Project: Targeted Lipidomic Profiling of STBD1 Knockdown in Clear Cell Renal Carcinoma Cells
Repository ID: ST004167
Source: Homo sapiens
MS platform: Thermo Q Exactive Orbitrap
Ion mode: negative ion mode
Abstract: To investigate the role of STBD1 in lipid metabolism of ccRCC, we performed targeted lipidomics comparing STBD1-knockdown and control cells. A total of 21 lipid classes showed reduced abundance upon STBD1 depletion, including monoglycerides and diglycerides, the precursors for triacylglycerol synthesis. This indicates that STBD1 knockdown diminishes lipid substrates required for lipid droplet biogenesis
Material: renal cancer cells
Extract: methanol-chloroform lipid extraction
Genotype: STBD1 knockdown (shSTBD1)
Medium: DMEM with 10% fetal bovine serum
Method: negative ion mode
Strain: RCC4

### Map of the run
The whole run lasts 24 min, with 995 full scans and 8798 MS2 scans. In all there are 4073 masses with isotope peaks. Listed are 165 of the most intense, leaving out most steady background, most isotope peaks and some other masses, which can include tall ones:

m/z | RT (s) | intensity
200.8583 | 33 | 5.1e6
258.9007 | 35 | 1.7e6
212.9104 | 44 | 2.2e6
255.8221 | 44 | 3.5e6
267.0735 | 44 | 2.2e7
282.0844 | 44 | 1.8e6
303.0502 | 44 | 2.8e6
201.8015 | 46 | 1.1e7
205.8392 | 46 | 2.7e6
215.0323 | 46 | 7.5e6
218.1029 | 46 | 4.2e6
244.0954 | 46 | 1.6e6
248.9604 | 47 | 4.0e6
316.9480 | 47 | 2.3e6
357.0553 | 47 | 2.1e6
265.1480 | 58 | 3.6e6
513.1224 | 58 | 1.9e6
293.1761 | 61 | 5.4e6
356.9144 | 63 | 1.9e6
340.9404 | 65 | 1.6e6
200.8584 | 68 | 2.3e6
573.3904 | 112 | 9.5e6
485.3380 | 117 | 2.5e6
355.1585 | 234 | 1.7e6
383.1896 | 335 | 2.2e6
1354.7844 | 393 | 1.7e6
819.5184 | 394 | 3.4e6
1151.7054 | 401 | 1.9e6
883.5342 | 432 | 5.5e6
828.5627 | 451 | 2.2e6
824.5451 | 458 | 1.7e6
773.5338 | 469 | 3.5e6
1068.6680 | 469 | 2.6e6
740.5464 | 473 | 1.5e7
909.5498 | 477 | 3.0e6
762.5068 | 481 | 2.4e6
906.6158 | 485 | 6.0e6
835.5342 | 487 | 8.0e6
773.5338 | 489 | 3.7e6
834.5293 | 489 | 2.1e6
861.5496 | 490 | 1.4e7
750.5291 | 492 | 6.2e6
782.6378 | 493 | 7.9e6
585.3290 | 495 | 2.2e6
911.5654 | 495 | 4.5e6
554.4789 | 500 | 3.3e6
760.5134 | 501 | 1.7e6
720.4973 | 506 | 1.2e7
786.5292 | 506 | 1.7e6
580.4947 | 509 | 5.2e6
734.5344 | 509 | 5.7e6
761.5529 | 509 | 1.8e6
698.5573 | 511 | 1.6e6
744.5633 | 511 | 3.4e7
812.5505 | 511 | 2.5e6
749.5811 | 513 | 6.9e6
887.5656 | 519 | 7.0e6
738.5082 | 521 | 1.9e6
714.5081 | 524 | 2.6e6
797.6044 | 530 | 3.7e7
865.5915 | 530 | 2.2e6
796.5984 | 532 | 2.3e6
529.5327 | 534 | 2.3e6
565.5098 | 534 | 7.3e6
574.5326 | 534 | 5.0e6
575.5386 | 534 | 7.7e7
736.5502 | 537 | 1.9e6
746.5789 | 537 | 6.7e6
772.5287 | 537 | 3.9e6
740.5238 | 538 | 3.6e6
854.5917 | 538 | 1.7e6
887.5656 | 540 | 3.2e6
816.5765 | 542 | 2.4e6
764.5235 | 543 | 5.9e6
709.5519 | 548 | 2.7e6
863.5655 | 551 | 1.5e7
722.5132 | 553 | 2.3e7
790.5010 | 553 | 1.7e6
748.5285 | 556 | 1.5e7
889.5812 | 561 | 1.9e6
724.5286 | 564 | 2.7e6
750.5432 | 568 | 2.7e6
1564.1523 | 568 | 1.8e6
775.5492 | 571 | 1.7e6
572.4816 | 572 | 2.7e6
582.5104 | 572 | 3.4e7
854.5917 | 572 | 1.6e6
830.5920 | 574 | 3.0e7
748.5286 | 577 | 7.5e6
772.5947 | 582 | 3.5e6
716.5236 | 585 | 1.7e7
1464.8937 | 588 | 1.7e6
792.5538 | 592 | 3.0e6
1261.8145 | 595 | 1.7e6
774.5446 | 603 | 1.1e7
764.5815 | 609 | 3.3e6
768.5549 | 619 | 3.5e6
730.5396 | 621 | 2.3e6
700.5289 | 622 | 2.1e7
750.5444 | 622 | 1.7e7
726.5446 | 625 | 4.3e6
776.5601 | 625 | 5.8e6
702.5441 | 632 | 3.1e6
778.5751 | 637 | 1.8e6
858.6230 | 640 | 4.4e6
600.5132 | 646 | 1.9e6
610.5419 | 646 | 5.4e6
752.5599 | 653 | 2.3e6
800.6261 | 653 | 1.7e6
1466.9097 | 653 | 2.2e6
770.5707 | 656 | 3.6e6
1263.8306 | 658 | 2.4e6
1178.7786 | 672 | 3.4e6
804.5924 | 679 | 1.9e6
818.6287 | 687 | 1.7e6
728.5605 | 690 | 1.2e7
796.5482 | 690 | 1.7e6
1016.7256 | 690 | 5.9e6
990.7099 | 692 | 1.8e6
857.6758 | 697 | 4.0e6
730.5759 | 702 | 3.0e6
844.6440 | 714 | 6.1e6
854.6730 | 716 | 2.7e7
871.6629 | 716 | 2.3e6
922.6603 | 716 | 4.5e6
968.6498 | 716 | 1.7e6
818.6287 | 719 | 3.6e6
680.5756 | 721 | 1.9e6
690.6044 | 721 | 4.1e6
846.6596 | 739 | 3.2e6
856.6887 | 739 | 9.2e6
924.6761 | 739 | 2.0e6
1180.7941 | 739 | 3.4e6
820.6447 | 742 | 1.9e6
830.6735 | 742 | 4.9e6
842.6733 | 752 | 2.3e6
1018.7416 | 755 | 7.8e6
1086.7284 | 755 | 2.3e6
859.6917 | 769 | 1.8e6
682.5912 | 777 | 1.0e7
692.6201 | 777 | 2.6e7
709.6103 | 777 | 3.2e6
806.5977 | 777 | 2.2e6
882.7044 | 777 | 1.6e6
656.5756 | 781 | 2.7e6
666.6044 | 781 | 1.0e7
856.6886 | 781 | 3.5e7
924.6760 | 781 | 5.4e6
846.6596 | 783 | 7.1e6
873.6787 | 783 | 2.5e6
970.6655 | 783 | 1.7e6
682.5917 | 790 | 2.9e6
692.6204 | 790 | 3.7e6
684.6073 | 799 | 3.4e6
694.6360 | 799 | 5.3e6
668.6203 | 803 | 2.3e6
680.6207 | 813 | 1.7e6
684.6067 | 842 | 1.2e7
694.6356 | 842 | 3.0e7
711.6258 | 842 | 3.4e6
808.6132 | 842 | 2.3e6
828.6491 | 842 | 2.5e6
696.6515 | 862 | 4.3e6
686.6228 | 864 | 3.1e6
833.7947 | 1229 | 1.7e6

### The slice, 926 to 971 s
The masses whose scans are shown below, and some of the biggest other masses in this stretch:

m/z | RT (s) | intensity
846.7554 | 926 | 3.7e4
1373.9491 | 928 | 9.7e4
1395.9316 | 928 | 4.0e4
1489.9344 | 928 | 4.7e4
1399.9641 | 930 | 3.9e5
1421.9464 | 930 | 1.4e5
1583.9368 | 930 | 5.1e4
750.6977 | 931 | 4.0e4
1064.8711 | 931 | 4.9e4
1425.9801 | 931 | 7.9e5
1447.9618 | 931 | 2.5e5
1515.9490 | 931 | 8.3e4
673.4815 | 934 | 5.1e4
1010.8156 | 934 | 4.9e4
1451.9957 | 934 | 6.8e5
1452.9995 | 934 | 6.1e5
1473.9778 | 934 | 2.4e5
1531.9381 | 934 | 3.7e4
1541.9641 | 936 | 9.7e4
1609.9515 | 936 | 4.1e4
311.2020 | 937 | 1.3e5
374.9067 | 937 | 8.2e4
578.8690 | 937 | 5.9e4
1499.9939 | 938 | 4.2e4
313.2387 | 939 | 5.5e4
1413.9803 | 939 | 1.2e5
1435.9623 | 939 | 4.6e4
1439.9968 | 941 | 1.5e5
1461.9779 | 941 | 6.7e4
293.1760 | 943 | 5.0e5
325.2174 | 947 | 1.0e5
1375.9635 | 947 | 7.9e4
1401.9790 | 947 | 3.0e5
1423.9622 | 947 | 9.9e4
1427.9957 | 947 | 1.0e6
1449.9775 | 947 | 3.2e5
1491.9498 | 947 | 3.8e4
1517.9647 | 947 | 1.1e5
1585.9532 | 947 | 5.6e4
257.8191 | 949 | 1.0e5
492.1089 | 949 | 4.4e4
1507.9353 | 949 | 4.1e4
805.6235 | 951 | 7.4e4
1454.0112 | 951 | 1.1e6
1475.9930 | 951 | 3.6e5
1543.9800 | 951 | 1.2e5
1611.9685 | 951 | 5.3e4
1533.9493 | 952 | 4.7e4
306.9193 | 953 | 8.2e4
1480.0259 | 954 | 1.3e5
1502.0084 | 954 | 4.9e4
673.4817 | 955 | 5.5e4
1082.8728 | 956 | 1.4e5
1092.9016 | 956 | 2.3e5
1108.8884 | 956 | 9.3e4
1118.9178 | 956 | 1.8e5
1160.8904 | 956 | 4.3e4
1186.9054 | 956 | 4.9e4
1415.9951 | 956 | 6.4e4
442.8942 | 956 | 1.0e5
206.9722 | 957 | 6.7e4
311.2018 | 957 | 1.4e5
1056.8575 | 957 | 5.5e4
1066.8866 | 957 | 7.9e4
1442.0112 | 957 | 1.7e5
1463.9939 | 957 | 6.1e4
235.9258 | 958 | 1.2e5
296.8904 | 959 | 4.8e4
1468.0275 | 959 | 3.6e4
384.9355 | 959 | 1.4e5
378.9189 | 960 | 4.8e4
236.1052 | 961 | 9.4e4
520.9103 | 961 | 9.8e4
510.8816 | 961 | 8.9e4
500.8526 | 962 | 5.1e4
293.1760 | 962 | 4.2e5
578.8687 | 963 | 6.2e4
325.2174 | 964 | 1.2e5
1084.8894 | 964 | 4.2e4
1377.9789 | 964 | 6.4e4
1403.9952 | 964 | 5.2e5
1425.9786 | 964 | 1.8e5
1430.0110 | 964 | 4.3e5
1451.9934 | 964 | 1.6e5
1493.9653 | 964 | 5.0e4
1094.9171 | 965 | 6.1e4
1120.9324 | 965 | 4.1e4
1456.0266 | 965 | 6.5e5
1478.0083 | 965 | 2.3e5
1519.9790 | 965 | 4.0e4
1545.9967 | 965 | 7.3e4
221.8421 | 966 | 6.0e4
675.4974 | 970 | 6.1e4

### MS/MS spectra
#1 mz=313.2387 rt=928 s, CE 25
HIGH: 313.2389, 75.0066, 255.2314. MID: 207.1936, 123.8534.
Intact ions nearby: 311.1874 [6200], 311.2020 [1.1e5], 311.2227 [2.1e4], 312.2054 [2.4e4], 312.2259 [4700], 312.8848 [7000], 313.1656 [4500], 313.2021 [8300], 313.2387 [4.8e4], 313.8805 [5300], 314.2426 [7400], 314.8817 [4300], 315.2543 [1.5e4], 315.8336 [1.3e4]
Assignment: Best ion formula, uncertain: C18H33O4-. A better scan would help confirm this.

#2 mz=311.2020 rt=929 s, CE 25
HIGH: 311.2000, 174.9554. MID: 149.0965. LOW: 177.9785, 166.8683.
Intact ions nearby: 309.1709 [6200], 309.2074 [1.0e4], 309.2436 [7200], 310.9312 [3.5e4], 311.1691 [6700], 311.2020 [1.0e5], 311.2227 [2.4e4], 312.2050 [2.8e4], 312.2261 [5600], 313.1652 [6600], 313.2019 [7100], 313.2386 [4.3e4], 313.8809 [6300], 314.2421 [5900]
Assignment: Best ion formula, uncertain: C21H27O2-. A better scan would help confirm this.

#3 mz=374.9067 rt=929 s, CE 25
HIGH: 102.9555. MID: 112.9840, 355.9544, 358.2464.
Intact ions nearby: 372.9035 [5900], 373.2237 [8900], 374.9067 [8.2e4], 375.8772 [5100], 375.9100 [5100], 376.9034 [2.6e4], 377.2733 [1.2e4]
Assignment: Reads as inorganic or metal-containing ion. (p = 0.65)

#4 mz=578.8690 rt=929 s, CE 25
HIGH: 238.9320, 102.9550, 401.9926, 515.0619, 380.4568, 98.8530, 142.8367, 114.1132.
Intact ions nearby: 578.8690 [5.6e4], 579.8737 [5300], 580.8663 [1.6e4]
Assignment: Probably not a sample metabolite as such: salt cluster ion, C8H8O16ClNa8-. A better scan would help confirm this. (p = 0.72)

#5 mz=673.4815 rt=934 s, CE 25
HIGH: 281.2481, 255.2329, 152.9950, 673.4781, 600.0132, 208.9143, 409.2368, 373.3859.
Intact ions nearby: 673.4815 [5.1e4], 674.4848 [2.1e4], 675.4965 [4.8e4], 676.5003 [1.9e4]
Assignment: Peaks explained: 281.2481 C18H33O2-, 255.2329 C16H31O2-, 152.9950 C3H6O5P-. The fragments point to phosphatidic acid: PA 16:0_18:1, C37H71O8P, [M-H]-.

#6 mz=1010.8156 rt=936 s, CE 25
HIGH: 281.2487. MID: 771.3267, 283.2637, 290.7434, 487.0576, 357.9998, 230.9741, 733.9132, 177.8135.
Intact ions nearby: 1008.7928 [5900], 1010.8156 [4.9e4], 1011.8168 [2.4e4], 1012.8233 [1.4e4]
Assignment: Best ion formula, uncertain: C59H113NO9P-. A better scan would help confirm this.

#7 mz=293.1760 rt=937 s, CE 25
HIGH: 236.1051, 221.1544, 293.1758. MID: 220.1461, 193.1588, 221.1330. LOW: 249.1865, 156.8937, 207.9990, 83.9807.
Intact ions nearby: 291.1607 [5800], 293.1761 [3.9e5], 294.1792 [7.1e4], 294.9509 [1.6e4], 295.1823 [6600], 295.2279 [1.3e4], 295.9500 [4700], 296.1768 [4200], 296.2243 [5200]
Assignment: Fragments: 249.1865 C16H25O2-, 221.1544 C14H21O2-, 221.1330 C17H17-, 193.1588 C13H21O-. The ion is C17H25O4-. (p = 1.00)

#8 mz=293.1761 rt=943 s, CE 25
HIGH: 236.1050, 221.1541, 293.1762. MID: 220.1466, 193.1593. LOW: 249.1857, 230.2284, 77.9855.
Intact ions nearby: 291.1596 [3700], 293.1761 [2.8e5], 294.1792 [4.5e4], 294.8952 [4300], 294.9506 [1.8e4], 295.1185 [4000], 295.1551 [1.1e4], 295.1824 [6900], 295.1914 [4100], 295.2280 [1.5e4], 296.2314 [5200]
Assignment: The ion is C17H25O4-. (p = 1.00)

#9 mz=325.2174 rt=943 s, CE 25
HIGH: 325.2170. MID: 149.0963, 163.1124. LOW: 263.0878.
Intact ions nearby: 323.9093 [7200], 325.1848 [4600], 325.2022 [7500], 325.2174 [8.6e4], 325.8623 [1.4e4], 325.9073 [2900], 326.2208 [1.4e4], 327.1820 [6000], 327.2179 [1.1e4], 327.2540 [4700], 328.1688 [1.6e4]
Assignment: The ion is C22H29O2-. (p = 0.95)

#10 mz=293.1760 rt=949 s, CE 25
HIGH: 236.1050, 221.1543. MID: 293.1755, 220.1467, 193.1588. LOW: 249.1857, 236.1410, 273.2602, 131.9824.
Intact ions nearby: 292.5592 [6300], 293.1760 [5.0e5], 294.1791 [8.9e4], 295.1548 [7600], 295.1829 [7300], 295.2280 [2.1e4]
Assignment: Assigned product ions: 221.1543 C14H21O2-, 193.1588 C13H21O-. The ion is C17H25O4-. (p = 1.00)

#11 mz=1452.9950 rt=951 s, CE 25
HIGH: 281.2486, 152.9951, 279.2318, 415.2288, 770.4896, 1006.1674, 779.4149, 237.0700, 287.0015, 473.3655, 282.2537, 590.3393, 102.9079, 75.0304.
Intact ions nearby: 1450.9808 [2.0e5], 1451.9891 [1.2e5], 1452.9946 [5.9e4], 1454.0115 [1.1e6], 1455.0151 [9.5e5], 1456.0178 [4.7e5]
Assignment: Best ion formula, uncertain: C81H145O17P2-. The selected precursor is its M+1 isotope peak. (p = 0.67)

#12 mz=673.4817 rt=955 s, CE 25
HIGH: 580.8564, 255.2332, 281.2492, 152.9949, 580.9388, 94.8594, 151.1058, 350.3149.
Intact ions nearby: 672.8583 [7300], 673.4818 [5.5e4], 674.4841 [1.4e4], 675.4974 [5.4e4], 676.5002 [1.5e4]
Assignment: Assigned product ions: 281.2492 C18H33O2-, 255.2332 C16H31O2-, 152.9949 C3H6O5P-. [M-H]- of PA 16:0_18:1, C37H71O8P (rule-based lipid annotation).

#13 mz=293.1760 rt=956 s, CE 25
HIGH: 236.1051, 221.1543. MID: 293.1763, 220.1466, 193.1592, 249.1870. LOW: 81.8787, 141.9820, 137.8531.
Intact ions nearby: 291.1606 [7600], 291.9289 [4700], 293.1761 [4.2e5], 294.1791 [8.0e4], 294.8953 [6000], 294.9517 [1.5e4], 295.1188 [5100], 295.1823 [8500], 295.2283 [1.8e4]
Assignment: Peaks explained: 221.1543 C14H21O2-, 193.1592 C13H21O-. The ion is C17H25O4-. (p = 1.00)

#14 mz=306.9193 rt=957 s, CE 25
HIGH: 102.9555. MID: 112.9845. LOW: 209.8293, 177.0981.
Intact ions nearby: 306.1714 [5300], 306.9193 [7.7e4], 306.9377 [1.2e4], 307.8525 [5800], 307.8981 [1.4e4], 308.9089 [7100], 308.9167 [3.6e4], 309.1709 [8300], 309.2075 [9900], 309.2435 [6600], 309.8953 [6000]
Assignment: Reads as inorganic or metal-containing ion. (p = 0.65)

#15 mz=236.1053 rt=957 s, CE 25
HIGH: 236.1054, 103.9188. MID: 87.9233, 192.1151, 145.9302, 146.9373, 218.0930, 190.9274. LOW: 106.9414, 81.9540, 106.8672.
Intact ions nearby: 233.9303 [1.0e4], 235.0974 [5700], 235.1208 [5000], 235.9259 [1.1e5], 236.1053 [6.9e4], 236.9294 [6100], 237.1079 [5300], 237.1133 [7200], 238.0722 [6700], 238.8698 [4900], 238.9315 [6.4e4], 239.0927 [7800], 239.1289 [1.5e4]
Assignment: Reads as inorganic or metal-containing ion. (p = 0.80) The spectrum may be mixed.

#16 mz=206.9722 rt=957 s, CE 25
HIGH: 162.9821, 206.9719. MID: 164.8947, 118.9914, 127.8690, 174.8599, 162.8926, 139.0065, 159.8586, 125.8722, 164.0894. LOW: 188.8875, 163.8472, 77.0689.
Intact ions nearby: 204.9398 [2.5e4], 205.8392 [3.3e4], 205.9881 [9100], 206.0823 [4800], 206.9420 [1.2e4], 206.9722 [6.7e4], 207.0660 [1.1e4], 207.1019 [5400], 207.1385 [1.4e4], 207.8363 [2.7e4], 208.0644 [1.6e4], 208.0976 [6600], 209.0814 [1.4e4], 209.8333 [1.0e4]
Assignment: Reads as inorganic or metal-containing ion. (p = 0.80)

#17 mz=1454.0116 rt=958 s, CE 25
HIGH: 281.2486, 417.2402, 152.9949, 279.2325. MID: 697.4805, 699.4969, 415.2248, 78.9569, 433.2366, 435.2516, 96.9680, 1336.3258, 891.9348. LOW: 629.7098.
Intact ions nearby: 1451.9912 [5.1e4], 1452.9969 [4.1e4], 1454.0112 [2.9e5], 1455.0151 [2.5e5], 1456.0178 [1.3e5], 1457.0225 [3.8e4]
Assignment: Ion C81H147O17P2-, likely [M-H]- of C81H148O17P2; structure open. (p = 0.72) Likely class: Glycerophospholipids. A better scan would help confirm this.

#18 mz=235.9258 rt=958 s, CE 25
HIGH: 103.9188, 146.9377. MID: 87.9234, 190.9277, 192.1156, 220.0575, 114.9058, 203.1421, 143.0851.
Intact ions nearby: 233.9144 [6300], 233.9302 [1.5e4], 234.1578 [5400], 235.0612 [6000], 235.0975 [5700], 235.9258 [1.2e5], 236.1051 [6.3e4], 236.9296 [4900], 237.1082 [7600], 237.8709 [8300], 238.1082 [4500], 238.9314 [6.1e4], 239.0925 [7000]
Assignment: Reads as inorganic or metal-containing ion. (p = 0.80)

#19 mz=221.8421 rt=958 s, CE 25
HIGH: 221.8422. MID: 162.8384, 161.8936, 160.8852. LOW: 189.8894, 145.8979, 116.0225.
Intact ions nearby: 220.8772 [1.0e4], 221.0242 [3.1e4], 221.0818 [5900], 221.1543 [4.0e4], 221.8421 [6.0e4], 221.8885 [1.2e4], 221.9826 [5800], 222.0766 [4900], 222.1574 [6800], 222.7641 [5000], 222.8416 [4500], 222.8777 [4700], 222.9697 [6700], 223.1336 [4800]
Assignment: Reads as inorganic or metal-containing ion. (p = 0.80)

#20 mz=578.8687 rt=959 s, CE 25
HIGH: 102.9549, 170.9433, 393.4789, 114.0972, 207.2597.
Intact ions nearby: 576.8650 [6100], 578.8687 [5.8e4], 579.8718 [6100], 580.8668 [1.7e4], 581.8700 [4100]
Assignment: Probably not a sample metabolite as such: salt cluster ion, C8H8O16ClNa8-. A better scan would help confirm this. (p = 0.72)

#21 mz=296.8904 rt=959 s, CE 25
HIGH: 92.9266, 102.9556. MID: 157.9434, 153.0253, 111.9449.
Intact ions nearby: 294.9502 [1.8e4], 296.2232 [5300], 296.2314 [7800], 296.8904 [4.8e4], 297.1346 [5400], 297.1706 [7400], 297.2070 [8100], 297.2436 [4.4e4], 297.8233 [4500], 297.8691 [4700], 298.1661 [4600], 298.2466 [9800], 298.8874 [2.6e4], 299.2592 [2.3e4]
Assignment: Reads as inorganic or metal-containing ion. (p = 0.65) The spectrum may be mixed.

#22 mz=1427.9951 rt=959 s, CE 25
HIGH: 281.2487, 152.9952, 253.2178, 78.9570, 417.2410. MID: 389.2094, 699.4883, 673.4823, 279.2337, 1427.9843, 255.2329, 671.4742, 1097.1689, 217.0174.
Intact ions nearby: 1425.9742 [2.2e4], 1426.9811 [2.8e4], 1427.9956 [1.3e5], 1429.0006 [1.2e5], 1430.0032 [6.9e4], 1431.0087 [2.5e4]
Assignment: A weak lead: CL 70:4, C79H146O17P2, [M-H]-. A better scan would help confirm this. (p = 0.68)

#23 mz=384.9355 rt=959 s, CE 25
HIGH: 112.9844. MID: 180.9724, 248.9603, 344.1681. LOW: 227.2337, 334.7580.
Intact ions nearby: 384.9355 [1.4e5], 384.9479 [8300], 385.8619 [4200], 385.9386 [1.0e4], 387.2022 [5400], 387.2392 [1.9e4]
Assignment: Probably not a sample metabolite as such: salt cluster ion, C6O6F9Na2-. (p = 0.96)

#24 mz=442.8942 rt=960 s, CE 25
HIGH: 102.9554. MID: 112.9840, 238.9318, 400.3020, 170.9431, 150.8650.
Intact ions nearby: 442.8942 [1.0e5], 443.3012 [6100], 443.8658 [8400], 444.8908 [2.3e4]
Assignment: Reads as inorganic or metal-containing ion. (p = 0.80)

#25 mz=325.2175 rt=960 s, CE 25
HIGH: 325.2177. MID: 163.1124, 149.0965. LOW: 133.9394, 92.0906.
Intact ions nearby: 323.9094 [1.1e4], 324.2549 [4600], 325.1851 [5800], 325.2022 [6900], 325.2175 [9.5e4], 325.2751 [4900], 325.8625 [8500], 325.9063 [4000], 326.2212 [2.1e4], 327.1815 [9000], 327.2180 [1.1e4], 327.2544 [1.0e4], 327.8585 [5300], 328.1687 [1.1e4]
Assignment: Peaks explained: 163.1124 C11H15O-, 149.0965 C10H13O-. Ion C22H29O2-, likely [M-H]- of C22H30O2; structure open. (p = 0.75)

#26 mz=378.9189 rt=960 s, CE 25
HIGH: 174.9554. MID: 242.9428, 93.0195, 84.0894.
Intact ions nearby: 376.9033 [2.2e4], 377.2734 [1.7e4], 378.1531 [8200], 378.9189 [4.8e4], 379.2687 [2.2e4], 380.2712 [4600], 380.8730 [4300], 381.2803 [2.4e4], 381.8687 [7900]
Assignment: Reads as inorganic or metal-containing ion. (p = 0.65)

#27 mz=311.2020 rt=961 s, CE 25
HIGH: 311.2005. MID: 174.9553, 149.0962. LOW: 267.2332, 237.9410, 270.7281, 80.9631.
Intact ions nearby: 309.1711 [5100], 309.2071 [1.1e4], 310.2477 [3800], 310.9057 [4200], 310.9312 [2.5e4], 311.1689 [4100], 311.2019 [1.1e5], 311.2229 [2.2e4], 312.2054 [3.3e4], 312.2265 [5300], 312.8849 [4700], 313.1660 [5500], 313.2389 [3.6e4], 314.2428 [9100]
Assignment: Best ion formula, uncertain: C21H27O2-. A better scan would help confirm this.

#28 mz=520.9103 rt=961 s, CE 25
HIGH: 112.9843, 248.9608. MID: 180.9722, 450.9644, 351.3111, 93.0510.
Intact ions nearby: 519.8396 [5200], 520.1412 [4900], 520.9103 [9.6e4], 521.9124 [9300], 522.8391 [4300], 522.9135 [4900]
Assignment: Reads as inorganic or metal-containing ion. (p = 0.80)

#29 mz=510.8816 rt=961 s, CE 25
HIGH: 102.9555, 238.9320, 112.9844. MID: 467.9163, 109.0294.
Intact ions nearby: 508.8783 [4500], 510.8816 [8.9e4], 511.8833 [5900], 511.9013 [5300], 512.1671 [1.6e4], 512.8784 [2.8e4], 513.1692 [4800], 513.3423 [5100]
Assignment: Reads as inorganic or metal-containing ion. (p = 0.80)

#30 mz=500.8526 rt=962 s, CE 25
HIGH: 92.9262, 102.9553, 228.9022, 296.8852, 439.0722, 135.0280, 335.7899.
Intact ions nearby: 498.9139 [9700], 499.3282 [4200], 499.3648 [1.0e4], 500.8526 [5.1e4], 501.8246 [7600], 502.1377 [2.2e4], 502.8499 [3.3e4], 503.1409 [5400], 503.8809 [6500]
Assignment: Reads as inorganic or metal-containing ion. (p = 0.80)

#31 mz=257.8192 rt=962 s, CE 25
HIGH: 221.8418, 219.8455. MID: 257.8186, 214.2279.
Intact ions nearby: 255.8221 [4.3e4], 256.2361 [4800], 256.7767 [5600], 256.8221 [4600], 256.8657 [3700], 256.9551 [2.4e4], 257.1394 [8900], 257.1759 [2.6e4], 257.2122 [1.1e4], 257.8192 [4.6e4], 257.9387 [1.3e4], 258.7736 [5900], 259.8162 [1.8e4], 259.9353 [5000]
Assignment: Reads as inorganic or metal-containing ion. A better scan would help confirm this. (p = 0.78)

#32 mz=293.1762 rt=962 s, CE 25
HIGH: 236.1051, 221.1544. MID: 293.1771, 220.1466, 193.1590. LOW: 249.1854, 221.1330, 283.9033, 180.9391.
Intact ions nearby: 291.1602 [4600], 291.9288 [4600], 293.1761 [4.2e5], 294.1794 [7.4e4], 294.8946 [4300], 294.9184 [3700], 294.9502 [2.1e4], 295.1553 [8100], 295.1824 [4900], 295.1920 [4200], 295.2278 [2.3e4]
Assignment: The ion is C17H25O4-. (p = 1.00)

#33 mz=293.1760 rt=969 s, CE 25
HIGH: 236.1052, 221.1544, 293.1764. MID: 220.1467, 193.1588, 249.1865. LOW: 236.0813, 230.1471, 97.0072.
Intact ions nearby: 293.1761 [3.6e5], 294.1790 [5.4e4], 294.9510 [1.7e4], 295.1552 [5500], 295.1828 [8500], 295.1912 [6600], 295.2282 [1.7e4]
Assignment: The ion is C17H25O4-. (p = 1.00)

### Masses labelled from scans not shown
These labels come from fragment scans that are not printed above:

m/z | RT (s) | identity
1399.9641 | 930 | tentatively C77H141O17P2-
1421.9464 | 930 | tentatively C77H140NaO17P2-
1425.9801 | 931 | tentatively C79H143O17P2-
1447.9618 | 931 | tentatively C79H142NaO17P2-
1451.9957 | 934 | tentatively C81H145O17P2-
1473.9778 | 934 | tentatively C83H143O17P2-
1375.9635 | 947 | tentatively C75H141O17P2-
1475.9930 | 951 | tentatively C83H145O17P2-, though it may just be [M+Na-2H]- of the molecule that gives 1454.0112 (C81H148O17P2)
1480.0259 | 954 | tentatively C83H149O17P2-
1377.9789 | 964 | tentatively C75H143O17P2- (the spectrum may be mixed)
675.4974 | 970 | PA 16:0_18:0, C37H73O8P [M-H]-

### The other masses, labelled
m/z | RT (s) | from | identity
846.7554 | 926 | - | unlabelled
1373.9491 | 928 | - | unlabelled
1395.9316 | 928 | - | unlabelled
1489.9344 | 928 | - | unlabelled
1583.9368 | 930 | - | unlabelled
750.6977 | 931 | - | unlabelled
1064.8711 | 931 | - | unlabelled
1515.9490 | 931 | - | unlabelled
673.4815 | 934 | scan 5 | PA 16:0_18:1, C37H71O8P [M-H]-
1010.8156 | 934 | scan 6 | tentatively C59H113NO9P-
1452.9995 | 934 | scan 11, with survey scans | probably an isotope peak of 1451.9957
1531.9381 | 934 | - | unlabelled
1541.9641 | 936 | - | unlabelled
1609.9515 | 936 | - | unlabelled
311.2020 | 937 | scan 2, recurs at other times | tentatively C21H27O2- (perhaps background, or a peak's tail)
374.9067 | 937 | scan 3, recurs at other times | probably an inorganic or metal-containing ion (perhaps background, or a peak's tail)
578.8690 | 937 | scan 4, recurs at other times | probably a salt cluster ion (perhaps background, or a peak's tail)
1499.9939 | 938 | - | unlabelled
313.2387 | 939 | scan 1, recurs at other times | tentatively C18H33O4- (perhaps background, or a peak's tail)
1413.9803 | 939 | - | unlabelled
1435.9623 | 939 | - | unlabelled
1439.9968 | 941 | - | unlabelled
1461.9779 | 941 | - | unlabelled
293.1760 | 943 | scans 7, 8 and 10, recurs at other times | C17H25O4- (perhaps background, or a peak's tail)
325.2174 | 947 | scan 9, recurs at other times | C22H29O2- (perhaps background, or a peak's tail)
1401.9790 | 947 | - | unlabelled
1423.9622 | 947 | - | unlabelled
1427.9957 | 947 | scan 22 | tentatively CL 70:4, C79H146O17P2 [M-H]-
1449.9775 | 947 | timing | probably [M+Na-2H]- of the molecule that gives 1427.9957 (tentatively CL 70:4)
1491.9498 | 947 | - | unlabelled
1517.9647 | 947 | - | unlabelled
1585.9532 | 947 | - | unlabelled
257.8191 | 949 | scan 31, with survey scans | probably an isotope peak of 255.8221
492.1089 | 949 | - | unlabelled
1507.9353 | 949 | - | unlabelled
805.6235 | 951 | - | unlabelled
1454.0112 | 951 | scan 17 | probably C81H148O17P2 [M-H]-
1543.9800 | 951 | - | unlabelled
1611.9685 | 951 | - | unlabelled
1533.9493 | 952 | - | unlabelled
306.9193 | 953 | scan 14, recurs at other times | probably an inorganic or metal-containing ion (perhaps background, or a peak's tail)
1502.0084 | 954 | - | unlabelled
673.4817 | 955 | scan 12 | PA 16:0_18:1, C37H71O8P [M-H]-
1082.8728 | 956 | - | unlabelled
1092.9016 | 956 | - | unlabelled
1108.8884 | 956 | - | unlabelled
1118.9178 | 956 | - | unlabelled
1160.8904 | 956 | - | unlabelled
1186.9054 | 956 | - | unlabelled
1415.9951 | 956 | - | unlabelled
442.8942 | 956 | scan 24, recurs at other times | probably an inorganic or metal-containing ion (perhaps background, or a peak's tail)
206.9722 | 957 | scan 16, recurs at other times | probably an inorganic or metal-containing ion (perhaps background, or a peak's tail)
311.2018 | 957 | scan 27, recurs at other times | tentatively C21H27O2- (perhaps background, or a peak's tail)
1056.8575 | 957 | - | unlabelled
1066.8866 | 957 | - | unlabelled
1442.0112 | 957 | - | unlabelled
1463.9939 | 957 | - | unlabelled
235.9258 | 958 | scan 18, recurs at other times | probably an inorganic or metal-containing ion (perhaps background, or a peak's tail)
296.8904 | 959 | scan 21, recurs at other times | probably an inorganic or metal-containing ion (perhaps background, or a peak's tail)
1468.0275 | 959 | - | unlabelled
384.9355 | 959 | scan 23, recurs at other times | probably a salt cluster ion (perhaps background, or a peak's tail)
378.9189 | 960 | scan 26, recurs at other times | probably an inorganic or metal-containing ion (perhaps background, or a peak's tail)
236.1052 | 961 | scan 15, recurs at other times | probably an inorganic or metal-containing ion (perhaps background, or a peak's tail)
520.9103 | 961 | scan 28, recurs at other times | probably an inorganic or metal-containing ion (perhaps background, or a peak's tail)
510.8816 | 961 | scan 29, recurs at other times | probably an inorganic or metal-containing ion (perhaps background, or a peak's tail)
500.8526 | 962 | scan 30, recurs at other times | probably an inorganic or metal-containing ion (perhaps background, or a peak's tail)
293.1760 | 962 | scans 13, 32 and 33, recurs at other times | C17H25O4- (perhaps background, or a peak's tail)
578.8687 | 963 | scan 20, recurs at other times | probably a salt cluster ion (perhaps background, or a peak's tail)
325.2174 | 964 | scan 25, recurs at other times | probably C22H30O2 [M-H]- (perhaps background, or a peak's tail)
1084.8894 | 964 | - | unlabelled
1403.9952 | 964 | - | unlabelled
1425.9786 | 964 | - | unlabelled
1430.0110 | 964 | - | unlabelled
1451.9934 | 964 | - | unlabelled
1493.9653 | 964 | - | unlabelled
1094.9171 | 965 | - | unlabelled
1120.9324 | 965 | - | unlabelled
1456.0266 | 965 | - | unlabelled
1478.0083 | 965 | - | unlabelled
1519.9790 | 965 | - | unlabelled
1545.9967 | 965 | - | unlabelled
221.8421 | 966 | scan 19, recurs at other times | probably an inorganic or metal-containing ion (perhaps background, or a peak's tail)

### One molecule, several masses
- At 947 s, 2 masses probably come from one molecule, tentatively CL 70:4 (C79H146O17P2): 1427.9957 [M-H]- and 1449.9775 [M+Na-2H]-.